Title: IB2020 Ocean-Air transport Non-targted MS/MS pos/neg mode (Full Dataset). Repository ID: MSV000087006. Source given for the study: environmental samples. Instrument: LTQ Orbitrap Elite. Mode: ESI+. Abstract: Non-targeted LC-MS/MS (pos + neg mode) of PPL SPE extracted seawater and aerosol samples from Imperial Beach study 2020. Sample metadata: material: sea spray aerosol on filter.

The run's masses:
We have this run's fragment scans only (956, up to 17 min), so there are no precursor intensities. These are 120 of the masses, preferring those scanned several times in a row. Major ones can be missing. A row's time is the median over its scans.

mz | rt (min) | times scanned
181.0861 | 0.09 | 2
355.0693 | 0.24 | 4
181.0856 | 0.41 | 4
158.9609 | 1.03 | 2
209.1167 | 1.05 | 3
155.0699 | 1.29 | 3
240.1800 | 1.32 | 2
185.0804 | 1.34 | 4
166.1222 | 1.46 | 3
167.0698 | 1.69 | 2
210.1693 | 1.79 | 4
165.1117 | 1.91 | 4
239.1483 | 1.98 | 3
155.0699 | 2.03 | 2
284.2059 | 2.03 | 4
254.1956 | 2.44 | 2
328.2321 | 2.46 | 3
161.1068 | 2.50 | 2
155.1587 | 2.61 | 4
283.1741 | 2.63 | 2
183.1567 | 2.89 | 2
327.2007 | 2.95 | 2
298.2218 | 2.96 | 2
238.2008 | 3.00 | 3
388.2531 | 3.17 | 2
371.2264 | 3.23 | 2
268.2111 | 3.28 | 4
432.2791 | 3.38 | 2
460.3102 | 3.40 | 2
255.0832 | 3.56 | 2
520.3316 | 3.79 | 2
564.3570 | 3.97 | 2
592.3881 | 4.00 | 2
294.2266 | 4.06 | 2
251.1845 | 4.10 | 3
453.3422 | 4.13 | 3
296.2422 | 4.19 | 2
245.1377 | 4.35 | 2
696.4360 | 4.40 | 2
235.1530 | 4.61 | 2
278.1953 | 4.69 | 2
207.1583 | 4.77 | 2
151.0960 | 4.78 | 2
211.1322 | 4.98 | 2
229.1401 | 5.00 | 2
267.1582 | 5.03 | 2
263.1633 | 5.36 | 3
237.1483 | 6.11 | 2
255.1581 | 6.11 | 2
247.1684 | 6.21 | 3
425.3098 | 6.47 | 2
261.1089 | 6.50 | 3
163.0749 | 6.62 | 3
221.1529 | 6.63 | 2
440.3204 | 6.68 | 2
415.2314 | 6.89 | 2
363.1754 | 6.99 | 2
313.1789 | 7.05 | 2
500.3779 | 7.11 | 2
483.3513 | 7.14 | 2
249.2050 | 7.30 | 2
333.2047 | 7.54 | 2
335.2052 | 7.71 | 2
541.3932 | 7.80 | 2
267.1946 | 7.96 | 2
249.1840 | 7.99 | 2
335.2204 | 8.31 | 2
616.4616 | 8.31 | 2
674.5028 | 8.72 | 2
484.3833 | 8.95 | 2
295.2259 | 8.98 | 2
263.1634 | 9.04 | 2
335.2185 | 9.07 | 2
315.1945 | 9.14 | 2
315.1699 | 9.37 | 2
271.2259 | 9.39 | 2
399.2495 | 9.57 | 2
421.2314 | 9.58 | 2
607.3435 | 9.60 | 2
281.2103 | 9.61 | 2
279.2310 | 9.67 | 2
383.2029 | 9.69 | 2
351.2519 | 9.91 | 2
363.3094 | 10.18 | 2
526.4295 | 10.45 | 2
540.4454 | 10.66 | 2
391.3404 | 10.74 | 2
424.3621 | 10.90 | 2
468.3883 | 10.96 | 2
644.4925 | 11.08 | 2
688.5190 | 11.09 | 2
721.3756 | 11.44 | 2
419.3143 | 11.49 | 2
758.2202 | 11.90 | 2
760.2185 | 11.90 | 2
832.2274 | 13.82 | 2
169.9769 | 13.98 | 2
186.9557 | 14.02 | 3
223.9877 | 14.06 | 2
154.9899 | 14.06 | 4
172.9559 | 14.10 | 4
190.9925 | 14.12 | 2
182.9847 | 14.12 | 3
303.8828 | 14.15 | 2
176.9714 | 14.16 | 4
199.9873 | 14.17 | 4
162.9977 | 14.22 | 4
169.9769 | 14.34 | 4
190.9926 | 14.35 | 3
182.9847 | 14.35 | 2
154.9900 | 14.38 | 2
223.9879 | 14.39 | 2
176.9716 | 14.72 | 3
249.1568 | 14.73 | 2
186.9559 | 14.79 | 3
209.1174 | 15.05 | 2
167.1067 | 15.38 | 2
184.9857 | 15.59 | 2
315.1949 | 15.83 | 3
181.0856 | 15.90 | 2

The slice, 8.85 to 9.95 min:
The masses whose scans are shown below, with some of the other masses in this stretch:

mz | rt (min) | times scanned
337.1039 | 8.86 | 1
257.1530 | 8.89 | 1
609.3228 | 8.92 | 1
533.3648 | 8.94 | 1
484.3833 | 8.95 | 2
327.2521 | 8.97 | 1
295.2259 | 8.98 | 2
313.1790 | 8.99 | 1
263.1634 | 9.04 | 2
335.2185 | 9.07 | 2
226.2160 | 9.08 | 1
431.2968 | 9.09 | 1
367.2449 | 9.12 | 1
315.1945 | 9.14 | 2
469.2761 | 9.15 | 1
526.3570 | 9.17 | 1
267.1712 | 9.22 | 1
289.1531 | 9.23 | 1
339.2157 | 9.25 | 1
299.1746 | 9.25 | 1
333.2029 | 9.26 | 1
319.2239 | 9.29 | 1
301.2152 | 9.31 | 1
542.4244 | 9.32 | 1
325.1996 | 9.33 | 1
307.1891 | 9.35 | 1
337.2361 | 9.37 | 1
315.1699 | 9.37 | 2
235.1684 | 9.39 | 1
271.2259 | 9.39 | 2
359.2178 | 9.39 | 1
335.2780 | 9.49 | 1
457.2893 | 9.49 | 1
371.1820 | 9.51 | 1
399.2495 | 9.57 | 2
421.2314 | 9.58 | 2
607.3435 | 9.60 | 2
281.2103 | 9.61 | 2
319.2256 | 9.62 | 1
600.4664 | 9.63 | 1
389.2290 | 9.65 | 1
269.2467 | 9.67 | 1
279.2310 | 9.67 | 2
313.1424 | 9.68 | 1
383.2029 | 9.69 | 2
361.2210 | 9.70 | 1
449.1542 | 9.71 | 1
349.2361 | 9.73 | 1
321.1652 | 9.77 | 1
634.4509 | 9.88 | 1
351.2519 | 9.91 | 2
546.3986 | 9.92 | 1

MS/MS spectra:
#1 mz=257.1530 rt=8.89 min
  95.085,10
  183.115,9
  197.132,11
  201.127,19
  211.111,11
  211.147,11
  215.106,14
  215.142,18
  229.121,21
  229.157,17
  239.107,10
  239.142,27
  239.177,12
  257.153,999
Composition C17H21O2+; not identified further.
Peak assignments: 257.153 = precursor | 239.142 = C17H19O+ (H2O lost) | 229.157 = C16H21O+ (CO lost) | 229.121 = C15H17O2+ (C2H4 lost) | 215.142 = C15H19O+ (C2H2O lost) | 215.106 = C14H15O2+ (C3H6 lost) | 211.147 = C16H19+ (CH2O2 lost) | 211.111 = C15H15O+ (C2H6O lost) | 201.127 = C14H17O+ (C3H4O lost) | 197.132 = C15H17+ (C2H4O2 lost) | 183.115 = C14H15+ (C3H6O2 lost) | 95.085 = C7H11+

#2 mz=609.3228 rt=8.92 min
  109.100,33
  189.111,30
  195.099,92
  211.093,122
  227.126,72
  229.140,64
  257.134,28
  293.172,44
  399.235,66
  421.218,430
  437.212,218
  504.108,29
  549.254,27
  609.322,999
Formula: undetermined. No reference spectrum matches.

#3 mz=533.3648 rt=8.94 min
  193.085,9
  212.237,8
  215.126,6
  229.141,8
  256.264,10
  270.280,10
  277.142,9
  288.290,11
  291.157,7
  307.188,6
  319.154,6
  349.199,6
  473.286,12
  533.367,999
Composition C26H54NaO9+; not identified further. This ion alone may not settle the call.

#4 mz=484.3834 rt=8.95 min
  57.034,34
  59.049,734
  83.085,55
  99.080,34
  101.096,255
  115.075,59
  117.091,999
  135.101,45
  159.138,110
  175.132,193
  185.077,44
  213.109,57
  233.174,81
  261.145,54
Ion C24H54NO8+, likely [M+NH4]+ of C24H50O8; structure open. Likely class: Organooxygen compounds.
Ranked candidates for C24H50O8 [M+NH4]+: CCCOC(C)COC(C)COC(C)COC(C)COC(C)COC(C)COC(C)CO (33%) | CC(O)COC(C)COC(C)COC(C)COC(C)COC(C)COC(C)COC(C)C (in silico) (13%) | other (54%)
Peak assignments: 233.174 = C12H25O4+ | 175.132 = C9H19O3+ | 159.138 = C9H19O2+ | 135.101 = C6H15O3+ | 117.091 = C6H13O2+ | 115.075 = C6H11O2+ | 101.096 = C6H13O+ | 83.085 = C6H11+ | 59.049 = C3H7O+

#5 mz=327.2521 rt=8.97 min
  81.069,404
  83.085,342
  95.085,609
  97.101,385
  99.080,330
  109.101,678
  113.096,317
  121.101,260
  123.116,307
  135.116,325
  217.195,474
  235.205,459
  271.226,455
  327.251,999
Composition C19H35O4+; not identified further.
Peak assignments: 327.251 = precursor | 271.226 = C16H31O3+ (C3H4O lost) | 235.205 = C16H27O+ (C3H8O3 lost) | 217.195 = C16H25+ | 135.116 = C10H15+ | 123.116 = C9H15+ | 121.101 = C9H13+ | 113.096 = C7H13O+ | 109.101 = C8H13+ | 99.080 = C6H11O+ | 97.101 = C7H13+ | 95.085 = C7H11+ | 83.085 = C6H11+ | 81.069 = C6H9+

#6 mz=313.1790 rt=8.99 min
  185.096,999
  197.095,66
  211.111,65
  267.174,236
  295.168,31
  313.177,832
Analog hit: 1,4a-dimethyl-9-oxo-7-propan-2-yl-3,4,10,10a-tetrahydro-2H-phenanthrene-1-carboxylic acid | CC(C)c1ccc2c(c1)C(=O)CC1C(C)(C(=O)O)CCCC21C | [M+H]+ | delta -2.0157 | -H2. That gives C20H24O3 ([M+H]+). Suggests two fewer hydrogens (one more ring or double bond). The link is tentative.
Peak assignments: 313.177 = precursor | 267.174 = C19H23O+ (CH2O2 lost) | 211.111 = C15H15O+ | 197.095 = C14H13O+ | 185.096 = C13H13O+

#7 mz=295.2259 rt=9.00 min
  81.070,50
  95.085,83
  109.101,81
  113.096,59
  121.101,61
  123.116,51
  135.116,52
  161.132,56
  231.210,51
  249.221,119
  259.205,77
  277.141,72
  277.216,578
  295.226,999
Ion C18H31O3+, likely [M+H]+ of C18H30O3; structure open.
Ranked candidates for C18H30O3 [M+H]+: 13-(3-oxocyclopenten-1-yl)tridecanoic acid, O=C(O)CCCCCCCCCCCCC1=CC(=O)CC1 (8%) | CCCCCC1=C(CCCCCCCC(=O)O)CCC1=O (in silico) (4%) | 8-((1R,5S)-2-oxo-5-pentylcyclopent-3-en-1-yl)octanoic acid, CCCCCC1C=CC(=O)C1CCCCCCCC(=O)O (4%) | other (84%)
Peak assignments: 295.226 = precursor | 277.216 = C18H29O2+ (H2O lost) | 259.205 = C18H27O+ (2 H2O lost) | 249.221 = C17H29O+ (CH2O2 lost) | 231.210 = C17H27+ (CH2O2 + H2O lost) | 161.132 = C12H17+ | 135.116 = C10H15+ | 123.116 = C9H15+ | 121.101 = C9H13+ | 113.096 = C7H13O+ | 109.101 = C8H13+ | 95.085 = C7H11+ | 81.070 = C6H9+

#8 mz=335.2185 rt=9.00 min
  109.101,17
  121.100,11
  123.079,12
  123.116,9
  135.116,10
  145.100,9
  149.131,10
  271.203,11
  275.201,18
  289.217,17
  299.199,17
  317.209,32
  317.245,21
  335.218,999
Ion C18H32NaO4+, likely [M+Na]+ of C18H32O4; structure open.
Peak assignments: 335.218 = precursor | 271.203 = C17H28NaO+ (CH2O2 + H2O lost) | 149.131 = C11H17+ | 145.100 = C11H13+ | 135.116 = C10H15+ | 123.116 = C9H15+ | 123.079 = C8H11O+ | 121.100 = C9H13+ | 109.101 = C8H13+

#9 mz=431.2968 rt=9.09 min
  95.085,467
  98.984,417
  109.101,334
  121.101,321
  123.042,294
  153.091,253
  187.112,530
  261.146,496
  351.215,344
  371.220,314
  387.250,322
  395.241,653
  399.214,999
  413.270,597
Best ion formula, uncertain: C21H44NaO7+. This ion alone may not settle the call.

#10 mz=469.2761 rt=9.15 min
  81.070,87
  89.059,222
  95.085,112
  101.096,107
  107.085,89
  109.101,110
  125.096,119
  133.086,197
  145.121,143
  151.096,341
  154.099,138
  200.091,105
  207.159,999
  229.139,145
Small ions: 151.096 C6H15O4+, 145.121 C8H17O2+, 133.086 C6H13O3+, 125.096 C8H13O+, 109.101 C8H13+, 107.085 C8H11+, 101.096 C6H13O+, 95.085 C7H11+, 89.059 C4H9O2+, 81.070 C6H9+. Commonly read as 133.086 (polyethylene glycol unit), 89.059 (polyethylene glycol unit), though other structures fit. Tentative formulas, best first: C23H42NaO8+ 0.18. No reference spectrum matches.

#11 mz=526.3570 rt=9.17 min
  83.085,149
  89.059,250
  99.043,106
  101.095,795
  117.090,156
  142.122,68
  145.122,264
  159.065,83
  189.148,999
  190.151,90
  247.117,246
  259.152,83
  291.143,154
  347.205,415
Ion C25H52NO10+, likely [M+NH4]+ of C25H48O10; structure open.
Ranked candidates for C25H48O10 [M+NH4]+: bis[2-[2-(2-butoxyethoxy)ethoxy]ethyl] pentanedioate, CCCCOCCOCCOCCOC(=O)CCCC(=O)OCCOCCOCCOCCCC (18%) | other (82%)
Peak assignments: 259.152 = C13H23O5+ | 247.117 = C11H19O6+ | 189.148 = C10H21O3+ | 159.065 = C7H11O4+ | 145.122 = C8H17O2+ | 117.090 = C6H13O2+ | 101.095 = C6H13O+ | 99.043 = C5H7O2+ | 89.059 = C4H9O2+ | 83.085 = C6H11+

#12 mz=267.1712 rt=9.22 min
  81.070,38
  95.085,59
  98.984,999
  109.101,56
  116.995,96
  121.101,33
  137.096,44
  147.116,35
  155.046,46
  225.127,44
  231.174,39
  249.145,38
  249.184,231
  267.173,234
Likely Tributyl phosphate, CCCCOP(=O)(OCCCC)OCCCC (C12H27O4P, [M+H]+). Likely class: Organic phosphoric acids and derivatives.
Ranked candidates for C12H27O4P [M+H]+: Tributyl phosphate, CCCCOP(=O)(OCCCC)OCCCC (81%) | other (19%)
Peak assignments: 267.173 = precursor | 155.046 = C4H12O4P+ | 137.096 = C9H13O+ | 109.101 = C8H13+ | 98.984 = H4O4P+ | 95.085 = C7H11+

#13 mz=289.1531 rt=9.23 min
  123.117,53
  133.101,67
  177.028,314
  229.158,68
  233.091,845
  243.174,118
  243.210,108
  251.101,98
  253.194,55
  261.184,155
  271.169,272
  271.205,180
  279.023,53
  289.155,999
Appears at about the same time as scan 12, and together they fit one molecule, C12H27O4P, as [M+H]+ there and [M+Na]+ here. From this scan alone: Neutral losses: C4H8 to 233.091. Small ions: 133.101 C10H13+, 123.117 C9H15+. Formula: undetermined. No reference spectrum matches.

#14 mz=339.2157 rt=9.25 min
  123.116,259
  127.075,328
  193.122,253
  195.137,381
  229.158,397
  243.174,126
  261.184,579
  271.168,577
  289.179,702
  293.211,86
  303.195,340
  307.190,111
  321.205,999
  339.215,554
Composition C19H31O5+; not identified further.
Peak assignments: 339.215 = precursor | 321.205 = C19H29O4+ (H2O lost) | 307.190 = C18H27O4+ (CH4O lost) | 303.195 = C19H27O3+ (2 H2O lost) | 289.179 = C18H25O3+ | 271.168 = C18H23O2+ | 261.184 = C17H25O2+ (C2H6O3 lost) | 243.174 = C17H23O+ | 229.158 = C16H21O+ | 195.137 = C12H19O2+ | 193.122 = C12H17O2+ | 127.075 = C7H11O2+ | 123.116 = C9H15+

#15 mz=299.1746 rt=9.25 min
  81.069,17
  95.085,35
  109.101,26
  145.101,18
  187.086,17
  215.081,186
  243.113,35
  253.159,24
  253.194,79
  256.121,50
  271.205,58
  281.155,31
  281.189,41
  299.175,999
Composition C18H23N2O2+; not identified further.
Peak assignments: 299.175 = precursor | 256.121 = C15H16N2O2+• | 215.081 = C12H11N2O2+ (C6H12 lost) | 187.086 = C11H11N2O+ | 145.101 = C11H13+ | 109.101 = C8H13+ | 95.085 = C7H11+ | 81.069 = C6H9+

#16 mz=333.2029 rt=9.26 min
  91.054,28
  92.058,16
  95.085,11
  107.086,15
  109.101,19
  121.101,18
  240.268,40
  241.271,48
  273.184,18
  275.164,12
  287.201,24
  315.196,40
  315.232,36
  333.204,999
Small ions: 121.101 C9H13+, 109.101 C8H13+, 107.086 C8H11+, 95.085 C7H11+, 91.054 C7H7+. Commonly read as 91.054 (benzyl or tropylium), though other structures fit. Formula: undetermined. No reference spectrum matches.

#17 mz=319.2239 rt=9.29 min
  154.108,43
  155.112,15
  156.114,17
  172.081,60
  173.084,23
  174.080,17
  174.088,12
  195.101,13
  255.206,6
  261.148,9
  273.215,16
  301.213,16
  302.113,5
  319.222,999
Composition C18H32NaO3+; not identified further. This ion alone may not settle the call.

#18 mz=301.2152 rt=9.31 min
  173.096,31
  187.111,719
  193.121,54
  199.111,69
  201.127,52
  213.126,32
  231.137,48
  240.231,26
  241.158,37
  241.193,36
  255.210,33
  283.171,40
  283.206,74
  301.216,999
Composition C20H29O2+; not identified further.
Peak assignments: 301.216 = precursor | 283.206 = C20H27O+ (H2O lost) | 255.210 = C19H27+ (CH2O2 lost) | 241.193 = C18H25+ (C2H4O2 lost) | 241.158 = C17H21O+ (C3H8O lost) | 231.137 = C15H19O2+ (C5H10 lost) | 213.126 = C15H17O+ (C5H12O lost) | 201.127 = C14H17O+ | 199.111 = C14H15O+ | 193.121 = C12H17O2+ | 187.111 = C13H15O+ | 173.096 = C12H13O+

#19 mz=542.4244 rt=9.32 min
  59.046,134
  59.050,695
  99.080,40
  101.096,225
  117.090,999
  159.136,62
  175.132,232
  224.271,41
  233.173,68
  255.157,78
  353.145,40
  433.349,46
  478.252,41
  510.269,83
Ion C27H60NO9+, likely [M+NH4]+ of C27H56O9; structure open. Likely class: Organooxygen compounds.
Ranked candidates for C27H56O9 [M+NH4]+: CCCOC(C)COC(C)COC(C)COC(C)COC(C)COC(C)COC(C)COC(C)CO (22%) | CC(O)COC(C)COC(C)COC(C)COC(C)COC(C)COC(C)COC(C)COC(C)C (in silico) (16%) | other (62%)
Peak assignments: 233.173 = C12H25O4+ | 175.132 = C9H19O3+ | 117.090 = C6H13O2+ | 101.096 = C6H13O+ | 59.050 = C3H7O+

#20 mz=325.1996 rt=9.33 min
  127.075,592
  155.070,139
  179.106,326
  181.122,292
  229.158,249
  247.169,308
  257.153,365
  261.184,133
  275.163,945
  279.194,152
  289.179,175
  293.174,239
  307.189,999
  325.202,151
Composition C18H29O5+; not identified further.
Peak assignments: 325.202 = precursor | 307.189 = C18H27O4+ (H2O lost) | 293.174 = C17H25O4+ (CH4O lost) | 289.179 = C18H25O3+ (2 H2O lost) | 279.194 = C17H27O3+ (CH2O2 lost) | 275.163 = C17H23O3+ | 261.184 = C17H25O2+ (CH2O2 + H2O lost) | 257.153 = C17H21O2+ | 247.169 = C16H23O2+ (C2H6O3 lost) | 229.158 = C16H21O+ | 181.122 = C11H17O2+ | 179.106 = C11H15O2+ | 155.070 = C8H11O3+ | 127.075 = C7H11O2+

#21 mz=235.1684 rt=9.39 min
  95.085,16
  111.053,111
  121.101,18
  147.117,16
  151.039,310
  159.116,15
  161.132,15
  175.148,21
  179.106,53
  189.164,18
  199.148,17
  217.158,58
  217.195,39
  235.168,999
Ion C15H23O2+, likely [M+H]+ of C15H22O2; structure open.

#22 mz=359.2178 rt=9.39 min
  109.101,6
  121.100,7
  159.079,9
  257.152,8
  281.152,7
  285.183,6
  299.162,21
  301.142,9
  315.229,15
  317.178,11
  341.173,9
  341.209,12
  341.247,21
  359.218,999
Best ion formula, uncertain: C20H32NaO4+. This scan alone may not settle the call.

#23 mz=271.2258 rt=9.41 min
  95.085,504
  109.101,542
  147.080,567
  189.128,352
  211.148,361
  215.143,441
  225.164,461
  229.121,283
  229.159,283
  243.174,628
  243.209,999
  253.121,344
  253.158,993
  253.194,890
Best ion formula, uncertain: C16H31O3+. This scan alone may not settle the call.

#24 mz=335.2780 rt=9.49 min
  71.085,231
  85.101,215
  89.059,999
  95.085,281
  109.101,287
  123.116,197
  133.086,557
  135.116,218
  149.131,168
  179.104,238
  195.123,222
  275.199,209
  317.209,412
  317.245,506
Best ion formula, uncertain: C18H39O5+.
Ranked candidates for C18H38O5 [M+H]+: 2-[2-[2-(2-decoxyethoxy)ethoxy]ethoxy]ethanol, CCCCCCCCCCOCCOCCOCCOCCO (21%) | 2-[2-[2-[2-(3-methylnonoxy)ethoxy]ethoxy]ethoxy]ethanol, CCCCCCC(C)CCOCCOCCOCCOCCO (4%) | other (75%)
Peak assignments: 195.123 = C8H19O5+ | 149.131 = C11H17+ | 135.116 = C10H15+ | 123.116 = C9H15+ | 109.101 = C8H13+ | 95.085 = C7H11+ | 85.101 = C6H13+ | 71.085 = C5H11+

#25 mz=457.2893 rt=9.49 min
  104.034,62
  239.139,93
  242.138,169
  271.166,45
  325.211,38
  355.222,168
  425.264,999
Best ion formula, uncertain: C23H41N2O7+.
Peak assignments: 425.264 = C22H37N2O6+ (CH4O lost) | 355.222 = C18H31N2O5+ | 242.138 = C12H20NO4+ | 104.034 = C3H6NO3+

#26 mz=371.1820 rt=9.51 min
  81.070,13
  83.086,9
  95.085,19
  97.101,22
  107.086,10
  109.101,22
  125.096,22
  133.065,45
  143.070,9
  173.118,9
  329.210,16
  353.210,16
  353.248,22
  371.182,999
Best ion formula, uncertain: C20H28NaO5+. This scan alone may not settle the call.
Peak assignments: 371.182 = precursor | 143.070 = C7H11O3+ | 133.065 = C9H9O+ | 125.096 = C8H13O+ | 109.101 = C8H13+ | 107.086 = C8H11+ | 97.101 = C7H13+ | 95.085 = C7H11+ | 83.086 = C6H11+ | 81.070 = C6H9+

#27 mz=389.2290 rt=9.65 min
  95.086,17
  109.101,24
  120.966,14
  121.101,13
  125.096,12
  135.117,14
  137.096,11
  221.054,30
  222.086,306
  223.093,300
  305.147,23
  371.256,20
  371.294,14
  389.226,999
Ion C21H34NaO5+, likely [M+Na]+ of C21H34O5; structure open.
Peak assignments: 389.226 = precursor | 223.093 = C10H16NaO4+ | 135.117 = C10H15+ | 121.101 = C9H13+ | 109.101 = C8H13+ | 95.086 = C7H11+

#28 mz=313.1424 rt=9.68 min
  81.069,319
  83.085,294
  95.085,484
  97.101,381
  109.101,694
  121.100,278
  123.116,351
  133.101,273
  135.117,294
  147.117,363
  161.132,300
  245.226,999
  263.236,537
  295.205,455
Composition C19H21O4+; not identified further. This scan alone may not settle the call.
Peak assignments: 161.132 = C12H17+ | 147.117 = C11H15+ | 135.117 = C10H15+ | 133.101 = C10H13+ | 123.116 = C9H15+ | 121.100 = C9H13+ | 109.101 = C8H13+ | 97.101 = C7H13+ | 95.085 = C7H11+ | 83.085 = C6H11+ | 81.069 = C6H9+

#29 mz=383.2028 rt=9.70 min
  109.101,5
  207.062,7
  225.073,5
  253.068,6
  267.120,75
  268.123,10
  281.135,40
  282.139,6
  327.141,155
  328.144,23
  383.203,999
Likely Tributyl citrate, CCCCOC(=O)CC(O)(CC(=O)OCCCC)C(=O)OCCCC (C18H32O7, [M+Na]+).
Ranked candidates for C18H32O7 [M+Na]+: Tributyl citrate, CCCCOC(=O)CC(O)(CC(=O)OCCCC)C(=O)OCCCC (86%) | tris(2-methylpropyl) 2-hydroxypropane-1,2,3-tricarboxylate, CC(C)COC(=O)CC(O)(CC(=O)OCC(C)C)C(=O)OCC(C)C (6%) | other (8%)
Peak assignments: 383.203 = precursor | 327.141 = C14H24NaO7+ (C4H8 lost) | 281.135 = C13H22NaO5+ | 267.120 = C12H20NaO5+ | 253.068 = C10H14NaO6+ | 207.062 = C9H12NaO4+

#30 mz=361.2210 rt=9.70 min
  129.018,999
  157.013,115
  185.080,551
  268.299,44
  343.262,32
Elutes with scan 29, and together they fit one molecule, C18H32O7, as [M+Na]+ there and [M+H]+ here. [M+H]+ of C18H32O7; probably Tributyl citrate, CCCCOC(=O)CC(O)(CC(=O)OCCCC)C(=O)OCCCC or a near isomer.
Ranked candidates for C18H32O7 [M+H]+: Tributyl citrate, CCCCOC(=O)CC(O)(CC(=O)OCCCC)C(=O)OCCCC (45%) | tris(2-methylpropyl) 2-hydroxypropane-1,2,3-tricarboxylate, CC(C)COC(=O)CC(O)(CC(=O)OCC(C)C)C(=O)OCC(C)C (11%) | 5-hexoxy-3-hexoxycarbonyl-3-hydroxy-5-oxopentanoic acid, CCCCCCOC(=O)CC(O)(CC(=O)O)C(=O)OCCCCCC (7%) | CCCCCCOC(=O)CC(O)(CC(=O)OCCCCCC)C(=O)O (6%) | tributyl 1-hydroxypropane-1,2,3-tricarboxylate, CCCCOC(=O)CC(C(=O)OCCCC)C(O)C(=O)OCCCC (5%) | other (26%)
Peak assignments: 185.080 = C9H13O4+ | 157.013 = C6H5O5+ | 129.018 = C5H5O4+

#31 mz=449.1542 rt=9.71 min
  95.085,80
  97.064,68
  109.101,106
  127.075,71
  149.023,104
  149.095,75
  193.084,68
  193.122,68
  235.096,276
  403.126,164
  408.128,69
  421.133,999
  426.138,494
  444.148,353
Small ions: 127.075 C7H11O2+, 109.101 C8H13+, 97.064 C6H9O+, 95.085 C7H11+. Formula: undetermined. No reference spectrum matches.

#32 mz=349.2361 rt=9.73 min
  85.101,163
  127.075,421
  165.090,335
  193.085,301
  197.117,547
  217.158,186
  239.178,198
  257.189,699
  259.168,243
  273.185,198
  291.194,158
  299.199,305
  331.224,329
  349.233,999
Neutral losses: H2O to 331.224. Small ions: 165.090 C10H13O2+, 127.075 C7H11O2+, 85.101 C6H13+. Formula: undetermined. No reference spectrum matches.

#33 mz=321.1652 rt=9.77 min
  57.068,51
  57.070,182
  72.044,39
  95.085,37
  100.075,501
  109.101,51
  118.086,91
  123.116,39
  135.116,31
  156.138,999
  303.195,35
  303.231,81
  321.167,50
Best ion formula, uncertain: C16H26NaO5+. The call may need more than this one scan. Some main peaks are unassigned, so the spectrum may be mixed.

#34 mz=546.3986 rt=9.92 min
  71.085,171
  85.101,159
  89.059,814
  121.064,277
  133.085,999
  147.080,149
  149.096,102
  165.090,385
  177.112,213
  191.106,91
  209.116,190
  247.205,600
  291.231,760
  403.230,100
Tentatively CCCCCCCCCc1ccc(OCCOCCOCCOCCOCCOCCOCCO)cc1 or a related isomer (C29H52O8, [M+NH4]+). Likely class: Benzene and substituted derivatives.
Ranked candidates for C29H52O8 [M+NH4]+: CCCCCCCCCc1ccc(OCCOCCOCCOCCOCCOCCOCCO)cc1 (22%) | CCCCCCC(C)(C)c1ccc(OCCOCCOCCOCCOCCOCCOCCO)cc1 (18%) | other (60%)
Peak assignments: 403.230 = C20H35O8+ | 291.231 = C19H31O2+ | 247.205 = C17H27O+ | 209.116 = C12H17O3+ | 191.106 = C12H15O2+ | 165.090 = C10H13O2+ | 149.096 = C10H13O+ | 147.080 = C10H11O+ | 121.064 = C8H9O+ | 85.101 = C6H13+ | 71.085 = C5H11+

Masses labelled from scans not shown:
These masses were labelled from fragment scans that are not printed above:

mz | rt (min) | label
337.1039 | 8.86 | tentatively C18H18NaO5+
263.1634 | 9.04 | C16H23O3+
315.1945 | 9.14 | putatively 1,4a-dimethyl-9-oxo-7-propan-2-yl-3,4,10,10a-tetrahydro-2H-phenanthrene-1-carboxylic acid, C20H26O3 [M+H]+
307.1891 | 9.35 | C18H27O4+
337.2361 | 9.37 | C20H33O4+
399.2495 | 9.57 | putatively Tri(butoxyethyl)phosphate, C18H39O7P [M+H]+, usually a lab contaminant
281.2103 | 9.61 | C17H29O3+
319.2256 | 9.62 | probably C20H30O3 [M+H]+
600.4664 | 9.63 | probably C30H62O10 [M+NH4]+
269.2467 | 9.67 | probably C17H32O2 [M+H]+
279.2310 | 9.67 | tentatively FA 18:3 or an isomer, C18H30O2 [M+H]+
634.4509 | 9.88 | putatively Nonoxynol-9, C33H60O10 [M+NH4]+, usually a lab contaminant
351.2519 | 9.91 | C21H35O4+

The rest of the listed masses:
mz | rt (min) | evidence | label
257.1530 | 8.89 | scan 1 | C17H21O2+
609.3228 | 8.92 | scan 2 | unknown
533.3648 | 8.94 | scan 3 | probably C26H54NaO9+
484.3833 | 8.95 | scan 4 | probably C24H50O8 [M+NH4]+
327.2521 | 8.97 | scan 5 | C19H35O4+
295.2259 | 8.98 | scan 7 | probably C18H30O3 [M+H]+
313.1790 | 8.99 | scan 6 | probably C20H24O3 [M+H]+
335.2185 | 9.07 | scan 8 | probably C18H32O4 [M+Na]+
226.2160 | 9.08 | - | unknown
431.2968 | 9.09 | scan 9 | tentatively C21H44NaO7+
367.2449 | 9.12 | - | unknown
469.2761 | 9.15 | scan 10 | unknown
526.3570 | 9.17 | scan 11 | probably C25H48O10 [M+NH4]+
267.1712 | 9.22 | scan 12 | likely Tributyl phosphate, C12H27O4P [M+H]+, usually a lab contaminant
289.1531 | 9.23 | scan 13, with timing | probably [M+Na]+ of the molecule that gives 267.1712 (likely Tributyl phosphate), usually a lab contaminant
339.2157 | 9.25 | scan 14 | C19H31O5+
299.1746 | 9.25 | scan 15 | C18H23N2O2+
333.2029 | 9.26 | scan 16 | unknown
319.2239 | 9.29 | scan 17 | probably C18H32NaO3+
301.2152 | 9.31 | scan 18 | C20H29O2+
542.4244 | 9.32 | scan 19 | probably C27H56O9 [M+NH4]+
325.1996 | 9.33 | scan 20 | C18H29O5+
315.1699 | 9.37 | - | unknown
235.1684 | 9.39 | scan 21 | probably C15H22O2 [M+H]+
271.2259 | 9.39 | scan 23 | tentatively C16H31O3+
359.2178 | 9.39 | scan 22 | tentatively C20H32NaO4+
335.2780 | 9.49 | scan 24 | tentatively C18H39O5+
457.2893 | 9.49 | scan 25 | tentatively C23H41N2O7+
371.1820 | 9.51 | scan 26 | tentatively C20H28NaO5+
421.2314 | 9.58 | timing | probably [M+Na]+ of the molecule that gives 399.2495 (putatively Tri(butoxyethyl)phosphate), usually a lab contaminant
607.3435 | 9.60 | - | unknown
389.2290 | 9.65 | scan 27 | probably C21H34O5 [M+Na]+
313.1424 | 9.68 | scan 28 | probably C19H21O4+
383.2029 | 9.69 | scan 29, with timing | probably [M+Na]+ of the molecule that gives 361.2210 (likely Tributyl citrate or an isomer), usually a lab contaminant
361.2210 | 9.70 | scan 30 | likely Tributyl citrate or an isomer, C18H32O7 [M+H]+, usually a lab contaminant
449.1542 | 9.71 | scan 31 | unknown
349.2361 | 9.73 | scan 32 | unknown
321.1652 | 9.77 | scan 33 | tentatively C16H26NaO5+ (the spectrum may be mixed)
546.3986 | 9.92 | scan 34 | tentatively CCCCCCCCCc1ccc(OCCOCCOCCOCCOCCOCCOCCO)cc1 or an isomer, C29H52O8 [M+NH4]+, usually a lab contaminant

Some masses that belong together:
- At 9.22 min, 2 masses probably come from one molecule, likely Tributyl phosphate (C12H27O4P), usually a lab contaminant: 267.1712 [M+H]+ and 289.1531 [M+Na]+.
- At 9.57 min, 2 masses probably come from one molecule, putatively Tri(butoxyethyl)phosphate (C18H39O7P), usually a lab contaminant: 399.2495 [M+H]+ and 421.2314 [M+Na]+.
- At 9.70 min, 2 masses probably come from one molecule, likely Tributyl citrate or an isomer (C18H32O7), usually a lab contaminant: 361.2210 [M+H]+ and 383.2029 [M+Na]+.